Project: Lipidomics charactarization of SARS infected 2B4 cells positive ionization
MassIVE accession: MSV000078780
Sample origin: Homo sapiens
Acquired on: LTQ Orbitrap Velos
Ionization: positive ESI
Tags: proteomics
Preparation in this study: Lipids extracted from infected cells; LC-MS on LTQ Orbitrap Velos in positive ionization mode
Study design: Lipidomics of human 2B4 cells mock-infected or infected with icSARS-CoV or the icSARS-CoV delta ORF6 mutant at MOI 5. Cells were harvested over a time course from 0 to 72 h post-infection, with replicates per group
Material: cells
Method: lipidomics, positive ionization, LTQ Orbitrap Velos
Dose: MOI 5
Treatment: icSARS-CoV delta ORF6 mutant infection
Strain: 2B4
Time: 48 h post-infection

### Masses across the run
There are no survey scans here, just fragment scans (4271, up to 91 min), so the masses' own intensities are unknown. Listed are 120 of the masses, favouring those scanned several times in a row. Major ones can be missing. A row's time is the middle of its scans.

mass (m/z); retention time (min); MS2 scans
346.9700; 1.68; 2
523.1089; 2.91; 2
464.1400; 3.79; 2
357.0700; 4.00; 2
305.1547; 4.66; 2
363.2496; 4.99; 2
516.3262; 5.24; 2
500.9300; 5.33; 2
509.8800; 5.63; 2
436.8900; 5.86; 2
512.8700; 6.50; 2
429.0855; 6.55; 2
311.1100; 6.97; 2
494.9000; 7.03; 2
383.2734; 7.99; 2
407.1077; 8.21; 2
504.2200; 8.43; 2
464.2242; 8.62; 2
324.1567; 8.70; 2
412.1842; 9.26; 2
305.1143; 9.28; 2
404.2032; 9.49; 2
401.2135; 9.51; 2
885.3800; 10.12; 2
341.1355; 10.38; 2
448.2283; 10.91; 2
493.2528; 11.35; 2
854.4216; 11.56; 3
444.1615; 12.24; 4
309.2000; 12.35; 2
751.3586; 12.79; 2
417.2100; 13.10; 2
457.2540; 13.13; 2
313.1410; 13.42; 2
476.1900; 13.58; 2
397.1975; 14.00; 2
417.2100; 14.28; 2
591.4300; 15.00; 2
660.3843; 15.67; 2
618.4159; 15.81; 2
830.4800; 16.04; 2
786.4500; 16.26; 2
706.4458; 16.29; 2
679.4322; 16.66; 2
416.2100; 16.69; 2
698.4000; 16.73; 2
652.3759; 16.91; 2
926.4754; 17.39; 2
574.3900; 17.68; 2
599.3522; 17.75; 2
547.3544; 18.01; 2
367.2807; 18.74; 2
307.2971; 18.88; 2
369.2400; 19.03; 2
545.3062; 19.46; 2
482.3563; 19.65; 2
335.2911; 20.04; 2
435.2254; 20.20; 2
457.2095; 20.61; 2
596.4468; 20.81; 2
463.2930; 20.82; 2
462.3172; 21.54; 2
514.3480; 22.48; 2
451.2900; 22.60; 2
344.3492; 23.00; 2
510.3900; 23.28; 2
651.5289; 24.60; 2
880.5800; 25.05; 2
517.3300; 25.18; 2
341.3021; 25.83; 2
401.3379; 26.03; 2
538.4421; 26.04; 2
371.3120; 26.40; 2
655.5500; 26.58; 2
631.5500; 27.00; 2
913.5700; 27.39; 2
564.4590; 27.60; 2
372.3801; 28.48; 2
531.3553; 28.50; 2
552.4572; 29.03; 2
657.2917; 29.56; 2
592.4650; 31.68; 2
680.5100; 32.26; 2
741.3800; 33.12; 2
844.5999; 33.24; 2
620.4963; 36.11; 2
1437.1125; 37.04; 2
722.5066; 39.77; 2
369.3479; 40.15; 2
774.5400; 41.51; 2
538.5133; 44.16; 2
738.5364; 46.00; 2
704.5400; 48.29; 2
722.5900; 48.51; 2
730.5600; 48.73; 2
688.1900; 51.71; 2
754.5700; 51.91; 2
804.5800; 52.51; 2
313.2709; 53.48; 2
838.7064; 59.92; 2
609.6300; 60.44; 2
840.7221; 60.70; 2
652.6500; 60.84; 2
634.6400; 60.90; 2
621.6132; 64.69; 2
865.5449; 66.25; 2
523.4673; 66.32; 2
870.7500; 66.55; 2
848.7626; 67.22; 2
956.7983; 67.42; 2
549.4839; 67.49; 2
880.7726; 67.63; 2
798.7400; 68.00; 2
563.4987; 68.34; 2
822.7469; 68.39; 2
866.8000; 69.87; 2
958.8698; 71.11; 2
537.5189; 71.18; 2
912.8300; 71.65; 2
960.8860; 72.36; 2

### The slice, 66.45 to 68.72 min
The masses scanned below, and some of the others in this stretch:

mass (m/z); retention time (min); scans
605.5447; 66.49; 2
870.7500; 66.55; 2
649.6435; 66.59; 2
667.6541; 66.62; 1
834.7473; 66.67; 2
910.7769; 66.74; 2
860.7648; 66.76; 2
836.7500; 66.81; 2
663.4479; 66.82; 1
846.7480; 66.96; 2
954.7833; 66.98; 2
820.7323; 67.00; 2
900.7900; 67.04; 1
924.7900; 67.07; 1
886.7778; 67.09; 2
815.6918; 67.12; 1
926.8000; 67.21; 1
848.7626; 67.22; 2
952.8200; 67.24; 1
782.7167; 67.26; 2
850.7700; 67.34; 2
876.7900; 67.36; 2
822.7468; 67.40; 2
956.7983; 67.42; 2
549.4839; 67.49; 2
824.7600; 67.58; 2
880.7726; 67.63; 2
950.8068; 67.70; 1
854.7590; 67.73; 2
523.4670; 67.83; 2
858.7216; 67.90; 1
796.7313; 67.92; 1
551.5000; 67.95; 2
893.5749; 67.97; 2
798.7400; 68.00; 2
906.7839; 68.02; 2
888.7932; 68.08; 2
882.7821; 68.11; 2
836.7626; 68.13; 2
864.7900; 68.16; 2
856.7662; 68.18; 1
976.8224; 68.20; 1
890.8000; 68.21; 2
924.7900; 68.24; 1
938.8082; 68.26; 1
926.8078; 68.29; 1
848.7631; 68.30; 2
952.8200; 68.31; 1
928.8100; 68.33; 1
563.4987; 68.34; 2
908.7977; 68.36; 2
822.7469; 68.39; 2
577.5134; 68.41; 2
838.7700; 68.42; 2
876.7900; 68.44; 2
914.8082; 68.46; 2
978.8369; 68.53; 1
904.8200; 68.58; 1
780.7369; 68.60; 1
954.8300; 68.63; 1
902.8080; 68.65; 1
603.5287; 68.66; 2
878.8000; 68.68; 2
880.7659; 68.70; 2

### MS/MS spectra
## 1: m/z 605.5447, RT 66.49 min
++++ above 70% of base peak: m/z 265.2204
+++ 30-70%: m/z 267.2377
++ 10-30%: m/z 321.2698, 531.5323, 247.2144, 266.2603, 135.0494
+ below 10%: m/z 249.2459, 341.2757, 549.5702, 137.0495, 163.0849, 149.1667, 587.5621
Composition C39H73O4+; not identified further. This scan alone may not settle the call.

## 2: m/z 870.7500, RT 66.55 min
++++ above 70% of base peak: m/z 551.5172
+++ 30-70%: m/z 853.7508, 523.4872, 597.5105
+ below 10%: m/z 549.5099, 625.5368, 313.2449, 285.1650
Tentative composition C55H100NO6+. This scan alone may not settle the call.

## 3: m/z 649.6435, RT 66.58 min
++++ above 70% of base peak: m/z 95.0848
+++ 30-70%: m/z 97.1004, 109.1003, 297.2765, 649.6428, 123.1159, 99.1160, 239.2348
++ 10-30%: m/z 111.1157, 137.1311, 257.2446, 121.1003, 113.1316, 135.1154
Ranked ion formulas (unconfirmed): C43H85O3+ 0.88. If right, neutral C43H84O3, [M+H]+. If C43H85O3+: assigned ions: 297.2765 C19H37O2+, 257.2446 C16H33O2+, 239.2348 C16H31O+, 137.1311 C10H17+, 135.1154 C10H15+, 123.1159 C9H15+, 121.1003 C9H13+, 113.1316 C8H17+, 111.1157 C8H15+, 109.1003 C8H13+, 99.1160 C7H15+, 97.1004 C7H13+, 95.0848 C7H11+. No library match.

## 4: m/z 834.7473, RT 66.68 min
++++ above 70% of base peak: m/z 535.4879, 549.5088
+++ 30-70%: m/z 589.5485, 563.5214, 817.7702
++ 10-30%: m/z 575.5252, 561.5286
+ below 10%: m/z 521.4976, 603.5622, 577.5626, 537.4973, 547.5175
Tentative composition C52H100NO6+. This scan alone may not settle the call. Estimated probability 0.70.
Assigned peaks:
- 589.5485 = C39H73O3+

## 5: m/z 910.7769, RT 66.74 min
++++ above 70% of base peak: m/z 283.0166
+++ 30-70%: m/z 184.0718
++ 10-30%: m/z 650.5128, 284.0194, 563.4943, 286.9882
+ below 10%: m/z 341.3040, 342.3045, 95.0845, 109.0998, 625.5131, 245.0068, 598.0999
Small ions: 109.0998 C8H13+, 95.0845 C7H11+. No confident formula. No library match.

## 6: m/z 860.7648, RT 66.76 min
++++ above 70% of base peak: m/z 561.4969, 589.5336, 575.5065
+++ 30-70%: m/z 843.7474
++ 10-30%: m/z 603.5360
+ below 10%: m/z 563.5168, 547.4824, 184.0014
Composition C54H102NO6+; not identified further. Estimated probability 0.97. Class: Glycerolipids. This scan alone may not settle the call.
Assigned peaks:
- 589.5336 = C35H73O6+

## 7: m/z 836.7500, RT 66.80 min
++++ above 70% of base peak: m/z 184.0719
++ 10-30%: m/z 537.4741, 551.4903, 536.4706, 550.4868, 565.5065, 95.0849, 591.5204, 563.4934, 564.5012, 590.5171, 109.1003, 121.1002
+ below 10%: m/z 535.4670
Small ions: 121.1002 C9H13+, 109.1003 C8H13+, 95.0849 C7H11+. No confident formula. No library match.

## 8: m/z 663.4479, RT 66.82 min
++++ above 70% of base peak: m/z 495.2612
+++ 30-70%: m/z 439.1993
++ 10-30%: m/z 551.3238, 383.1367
Likely Tris(2,4-di-tert-butylphenyl)phosphate, CC(C)(C)c1ccc(OP(=O)(Oc2ccc(C(C)(C)C)cc2C(C)(C)C)Oc2ccc(C(C)(C)C)cc2C(C)(C)C)c(C(C)(C)C)c1 or a close isomer (C42H63O4P, [M+H]+). Estimated probability 0.83. Class: Organic phosphoric acids and derivatives.
Candidates for C42H63O4P [M+H]+, with the chance of each:
- 0.43 Tris(2,4-di-tert-butylphenyl)phosphate, CC(C)(C)c1ccc(OP(=O)(Oc2ccc(C(C)(C)C)cc2C(C)(C)C)Oc2ccc(C(C)(C)C)cc2C(C)(C)C)c(C(C)(C)C)c1
- 0.03 tris(3,5-ditert-butylphenyl) phosphate, CC(C)(C)c1cc(OP(=O)(Oc2cc(C(C)(C)C)cc(C(C)(C)C)c2)Oc2cc(C(C)(C)C)cc(C(C)(C)C)c2)cc(C(C)(C)C)c1
- 0.54 other
Assigned peaks:
- 383.1367 = C22H24O4P+
- 439.1993 = C26H32O4P+
- 495.2612 = C30H40O4P+
- 551.3238 = C34H48O4P+

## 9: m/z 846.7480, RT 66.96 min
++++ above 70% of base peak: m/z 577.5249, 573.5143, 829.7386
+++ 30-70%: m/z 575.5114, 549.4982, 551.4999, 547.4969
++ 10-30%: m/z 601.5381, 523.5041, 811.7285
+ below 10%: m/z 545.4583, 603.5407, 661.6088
Tentative composition C53H100NO6+.

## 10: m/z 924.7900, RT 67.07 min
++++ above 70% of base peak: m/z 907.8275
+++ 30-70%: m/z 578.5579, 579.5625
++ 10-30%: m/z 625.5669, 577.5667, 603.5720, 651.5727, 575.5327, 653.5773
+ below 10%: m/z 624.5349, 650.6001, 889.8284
Tentative composition C59H106NO6+. This scan alone may not settle the call.

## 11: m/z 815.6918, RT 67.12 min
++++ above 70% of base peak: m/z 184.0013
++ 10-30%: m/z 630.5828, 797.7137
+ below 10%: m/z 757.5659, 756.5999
Tentative composition C47H96N2O6P+. This scan alone may not settle the call.

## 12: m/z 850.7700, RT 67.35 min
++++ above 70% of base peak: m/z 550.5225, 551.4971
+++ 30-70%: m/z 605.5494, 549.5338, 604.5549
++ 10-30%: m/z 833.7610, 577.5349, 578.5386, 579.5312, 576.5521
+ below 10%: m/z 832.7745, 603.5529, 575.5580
Composition C53H102NO6+; not identified further. What was isolated is the M+2 isotope of that ion.

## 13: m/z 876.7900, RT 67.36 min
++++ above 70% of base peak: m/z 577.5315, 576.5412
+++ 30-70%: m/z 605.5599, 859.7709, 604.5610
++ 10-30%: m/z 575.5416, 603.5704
Composition C55H106NO6+; not identified further. This scan alone may not settle the call.

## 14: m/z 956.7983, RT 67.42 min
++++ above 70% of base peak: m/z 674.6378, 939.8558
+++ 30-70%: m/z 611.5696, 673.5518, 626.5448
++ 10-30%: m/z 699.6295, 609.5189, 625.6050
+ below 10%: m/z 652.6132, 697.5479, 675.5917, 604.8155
Tentative composition C63H106NO5+. Estimated probability 0.58.
Candidates for C63H105NO5 [M+H]+, with the chance of each:
- 0.05 CCC=CCC=CCC=CCC=CCC=CCCCCCC(=O)OC(CC=CCC=CCC=CCC=CCC=CCC)CC(=O)NC(CO)C(O)CCCCCCCCCCCCCCCCCC
- 0.03 CCC=CCC=CCC=CCC=CCC=CCCCCCC(=O)OC(C=CCC=CCC=CCC=CCC=CCC)CC(=O)NC(CO)C(O)CCCCCCCCCCCCCCCCCCC
- 0.03 CCC=CCC=CCC=CCC=CCC=CCCCC(CC(=O)NC(CO)C(O)CCCCCCCCCCCCCCCCC)OC(=O)CCCCCCCC=CC=CC=CC=CC=CCCC
- 0.89 other
Assigned peaks:
- 609.5189 = C41H69O3+
- 611.5696 = C42H75O2+
- 626.5448 = C41H72NO3+
- 673.5518 = C46H73O3+
- 674.6378 = C44H84NO3+
- 697.5479 = C48H73O3+

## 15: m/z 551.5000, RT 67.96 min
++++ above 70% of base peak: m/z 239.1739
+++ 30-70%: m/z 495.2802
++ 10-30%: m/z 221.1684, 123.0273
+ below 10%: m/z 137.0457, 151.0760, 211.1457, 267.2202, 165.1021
Tentative composition C36H63N4+.

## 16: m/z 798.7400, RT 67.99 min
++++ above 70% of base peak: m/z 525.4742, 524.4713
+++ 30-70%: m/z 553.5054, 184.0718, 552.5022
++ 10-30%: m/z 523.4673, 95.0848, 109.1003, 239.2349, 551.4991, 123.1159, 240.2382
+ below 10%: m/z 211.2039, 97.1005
Small ions: 123.1159 C9H15+, 109.1003 C8H13+, 97.1005 C7H13+, 95.0848 C7H11+. No confident formula. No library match.

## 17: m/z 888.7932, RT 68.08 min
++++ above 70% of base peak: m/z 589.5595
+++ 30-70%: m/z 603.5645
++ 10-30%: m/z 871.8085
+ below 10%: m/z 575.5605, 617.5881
Tentative composition C56H106NO6+.

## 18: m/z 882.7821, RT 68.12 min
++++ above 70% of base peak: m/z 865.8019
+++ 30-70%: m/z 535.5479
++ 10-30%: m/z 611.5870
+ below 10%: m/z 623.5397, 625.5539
Tentative composition C57H104NO5+. This scan alone may not settle the call. Some main peaks are unassigned, so the spectrum may be mixed.

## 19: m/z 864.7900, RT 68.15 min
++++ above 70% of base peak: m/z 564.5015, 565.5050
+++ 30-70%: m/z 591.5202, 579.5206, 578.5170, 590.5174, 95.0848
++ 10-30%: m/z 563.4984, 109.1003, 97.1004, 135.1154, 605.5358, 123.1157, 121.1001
Small ions: 135.1154 C10H15+, 123.1157 C9H15+, 121.1001 C9H13+, 109.1003 C8H13+, 97.1004 C7H13+, 95.0848 C7H11+. No confident formula. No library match.

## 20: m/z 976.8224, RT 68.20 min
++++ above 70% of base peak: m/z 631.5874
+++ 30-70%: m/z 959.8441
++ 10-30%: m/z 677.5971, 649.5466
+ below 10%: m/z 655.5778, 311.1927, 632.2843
Tentative composition C63H110NO6+. This scan alone may not settle the call.

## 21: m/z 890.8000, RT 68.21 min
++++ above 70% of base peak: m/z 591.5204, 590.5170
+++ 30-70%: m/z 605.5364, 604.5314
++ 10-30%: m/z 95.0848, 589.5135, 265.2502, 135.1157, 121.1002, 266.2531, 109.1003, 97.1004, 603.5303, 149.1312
Tentative composition C56H106NO6+. What was isolated is the M+2 isotope of that ion.

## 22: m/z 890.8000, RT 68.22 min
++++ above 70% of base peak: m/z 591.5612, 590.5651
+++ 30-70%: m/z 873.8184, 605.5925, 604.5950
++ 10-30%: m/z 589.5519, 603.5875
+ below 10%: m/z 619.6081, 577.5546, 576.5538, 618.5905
Tentative composition C56H106NO6+. What was isolated is the M+2 isotope of that ion.

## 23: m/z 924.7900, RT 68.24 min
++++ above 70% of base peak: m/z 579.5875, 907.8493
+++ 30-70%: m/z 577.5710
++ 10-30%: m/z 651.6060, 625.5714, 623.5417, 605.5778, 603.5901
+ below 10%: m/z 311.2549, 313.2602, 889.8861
Tentative composition C59H106NO6+. This scan alone may not settle the call.

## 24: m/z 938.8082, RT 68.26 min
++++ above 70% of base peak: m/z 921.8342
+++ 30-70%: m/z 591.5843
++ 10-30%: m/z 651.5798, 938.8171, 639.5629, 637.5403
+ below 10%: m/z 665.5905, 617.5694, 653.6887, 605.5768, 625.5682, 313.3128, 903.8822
Composition C60H108NO6+; not identified further. This scan alone may not settle the call.

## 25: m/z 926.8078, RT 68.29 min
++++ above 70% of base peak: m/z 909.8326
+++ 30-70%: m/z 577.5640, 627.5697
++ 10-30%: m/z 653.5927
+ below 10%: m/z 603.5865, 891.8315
Tentative composition C59H108NO6+. Some main peaks are unassigned, so the spectrum may be mixed.

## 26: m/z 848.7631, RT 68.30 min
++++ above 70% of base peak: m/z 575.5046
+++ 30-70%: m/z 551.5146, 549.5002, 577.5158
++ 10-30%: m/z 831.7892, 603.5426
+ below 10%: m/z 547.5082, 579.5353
Composition C53H102NO6+; not identified further.

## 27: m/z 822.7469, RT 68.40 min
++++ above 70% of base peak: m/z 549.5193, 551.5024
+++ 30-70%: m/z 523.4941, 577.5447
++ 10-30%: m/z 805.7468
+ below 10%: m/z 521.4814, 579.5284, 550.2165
Tentative composition C51H100NO6+.

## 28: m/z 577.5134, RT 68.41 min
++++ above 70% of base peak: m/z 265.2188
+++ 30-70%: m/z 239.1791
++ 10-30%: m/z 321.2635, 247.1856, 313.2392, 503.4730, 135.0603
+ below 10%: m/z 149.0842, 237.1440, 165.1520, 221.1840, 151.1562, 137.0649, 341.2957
Tentative composition C37H69O4+. This scan alone may not settle the call.

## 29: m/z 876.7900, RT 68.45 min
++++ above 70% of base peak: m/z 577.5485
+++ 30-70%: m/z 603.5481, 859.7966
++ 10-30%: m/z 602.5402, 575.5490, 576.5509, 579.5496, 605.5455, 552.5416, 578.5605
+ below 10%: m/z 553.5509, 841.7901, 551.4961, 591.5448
Tentative composition C55H106NO6+. This scan alone may not settle the call.

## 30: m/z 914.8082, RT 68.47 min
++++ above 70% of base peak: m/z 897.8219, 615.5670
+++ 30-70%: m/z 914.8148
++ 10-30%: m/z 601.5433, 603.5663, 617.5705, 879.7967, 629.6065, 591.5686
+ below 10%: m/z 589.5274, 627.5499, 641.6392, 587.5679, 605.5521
Tentative composition C58H108NO6+.

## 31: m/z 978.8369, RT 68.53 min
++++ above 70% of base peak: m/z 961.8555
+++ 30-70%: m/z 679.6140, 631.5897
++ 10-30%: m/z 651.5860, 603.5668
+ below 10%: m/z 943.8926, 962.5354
Tentative composition C63H112NO6+. This scan alone may not settle the call.

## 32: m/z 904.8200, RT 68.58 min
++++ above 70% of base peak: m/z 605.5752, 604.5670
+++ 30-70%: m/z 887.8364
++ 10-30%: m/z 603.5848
Tentative composition C57H108NO6+. What was isolated is the M+2 isotope of that ion.

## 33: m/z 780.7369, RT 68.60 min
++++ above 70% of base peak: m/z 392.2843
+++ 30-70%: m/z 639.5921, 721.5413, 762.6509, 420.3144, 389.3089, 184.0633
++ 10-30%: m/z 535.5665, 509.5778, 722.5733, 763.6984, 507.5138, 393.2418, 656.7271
Tentative composition C49H98NO5+.

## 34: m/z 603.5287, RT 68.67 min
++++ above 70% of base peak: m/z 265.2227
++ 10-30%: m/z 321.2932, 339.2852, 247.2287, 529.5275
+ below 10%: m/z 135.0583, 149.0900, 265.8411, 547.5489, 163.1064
Tentative composition C39H71O4+. This scan alone may not settle the call. Some main peaks are unassigned, so the spectrum may be mixed.

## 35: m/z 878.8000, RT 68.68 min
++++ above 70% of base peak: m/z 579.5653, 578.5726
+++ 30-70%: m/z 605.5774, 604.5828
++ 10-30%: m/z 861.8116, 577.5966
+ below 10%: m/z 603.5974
Tentative composition C55H106NO6+. What was isolated is the M+2 isotope of that ion.

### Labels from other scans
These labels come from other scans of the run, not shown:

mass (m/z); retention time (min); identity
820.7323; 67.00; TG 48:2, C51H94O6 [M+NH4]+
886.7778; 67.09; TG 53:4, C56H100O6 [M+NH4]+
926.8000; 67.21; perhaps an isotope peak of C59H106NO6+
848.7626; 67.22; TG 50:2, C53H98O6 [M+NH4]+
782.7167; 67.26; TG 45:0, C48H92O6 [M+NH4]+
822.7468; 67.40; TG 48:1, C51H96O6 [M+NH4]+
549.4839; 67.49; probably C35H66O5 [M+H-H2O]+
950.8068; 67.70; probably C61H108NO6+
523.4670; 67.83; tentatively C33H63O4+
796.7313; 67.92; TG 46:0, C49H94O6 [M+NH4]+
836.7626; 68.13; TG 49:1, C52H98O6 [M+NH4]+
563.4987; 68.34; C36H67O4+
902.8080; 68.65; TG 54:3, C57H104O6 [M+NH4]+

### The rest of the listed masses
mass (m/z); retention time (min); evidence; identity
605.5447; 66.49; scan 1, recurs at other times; probably C39H73O4+ (perhaps background, or a peak's tail)
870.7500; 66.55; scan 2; tentatively C55H100NO6+
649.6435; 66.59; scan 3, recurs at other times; unlabelled (perhaps background, or a peak's tail)
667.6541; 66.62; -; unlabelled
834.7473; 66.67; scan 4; tentatively C52H100NO6+
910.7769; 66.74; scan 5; unlabelled
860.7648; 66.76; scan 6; probably C54H102NO6+
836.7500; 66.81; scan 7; unlabelled
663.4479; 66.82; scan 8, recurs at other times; likely Tris(2,4-di-tert-butylphenyl)phosphate or an isomer, C42H63O4P [M+H]+, usually a lab contaminant (perhaps background, or a peak's tail)
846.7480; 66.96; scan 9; tentatively C53H100NO6+
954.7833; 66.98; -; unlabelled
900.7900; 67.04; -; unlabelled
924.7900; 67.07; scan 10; tentatively C59H106NO6+
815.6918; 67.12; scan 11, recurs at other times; tentatively C47H96N2O6P+ (perhaps background, or a peak's tail)
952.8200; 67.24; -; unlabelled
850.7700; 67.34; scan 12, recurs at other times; perhaps an isotope peak of C53H102NO6+ (perhaps background, or a peak's tail)
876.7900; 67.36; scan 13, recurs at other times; probably C55H106NO6+ (perhaps background, or a peak's tail)
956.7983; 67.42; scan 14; tentatively C63H106NO5+
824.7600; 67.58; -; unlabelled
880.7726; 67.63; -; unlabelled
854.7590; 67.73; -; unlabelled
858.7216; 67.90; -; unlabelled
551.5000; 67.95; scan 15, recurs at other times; tentatively C36H63N4+ (perhaps background, or a peak's tail)
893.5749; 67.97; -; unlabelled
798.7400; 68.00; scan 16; unlabelled
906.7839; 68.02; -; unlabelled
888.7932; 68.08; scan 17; tentatively C56H106NO6+
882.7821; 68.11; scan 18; tentatively C57H104NO5+ (the spectrum may be mixed)
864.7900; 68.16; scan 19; unlabelled
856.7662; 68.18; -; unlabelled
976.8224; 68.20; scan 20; tentatively C63H110NO6+
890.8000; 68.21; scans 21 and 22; perhaps an isotope peak of C56H106NO6+
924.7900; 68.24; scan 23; tentatively C59H106NO6+
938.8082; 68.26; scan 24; probably C60H108NO6+
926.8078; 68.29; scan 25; tentatively C59H108NO6+ (the spectrum may be mixed)
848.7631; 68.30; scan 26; probably C53H102NO6+
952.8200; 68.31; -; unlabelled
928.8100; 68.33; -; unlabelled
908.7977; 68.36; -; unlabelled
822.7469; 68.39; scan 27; tentatively C51H100NO6+
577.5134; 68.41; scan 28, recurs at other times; tentatively C37H69O4+ (perhaps background, or a peak's tail)
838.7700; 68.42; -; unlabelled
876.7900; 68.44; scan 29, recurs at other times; tentatively C55H106NO6+ (perhaps background, or a peak's tail)
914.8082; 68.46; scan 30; tentatively C58H108NO6+
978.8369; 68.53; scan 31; tentatively C63H112NO6+
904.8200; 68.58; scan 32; perhaps an isotope peak of C57H108NO6+
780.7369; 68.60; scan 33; tentatively C49H98NO5+
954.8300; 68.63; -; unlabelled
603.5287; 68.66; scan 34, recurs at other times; tentatively C39H71O4+ (the spectrum may be mixed) (perhaps background, or a peak's tail)
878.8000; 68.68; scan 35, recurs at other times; perhaps an isotope peak of C55H106NO6+ (perhaps background, or a peak's tail)
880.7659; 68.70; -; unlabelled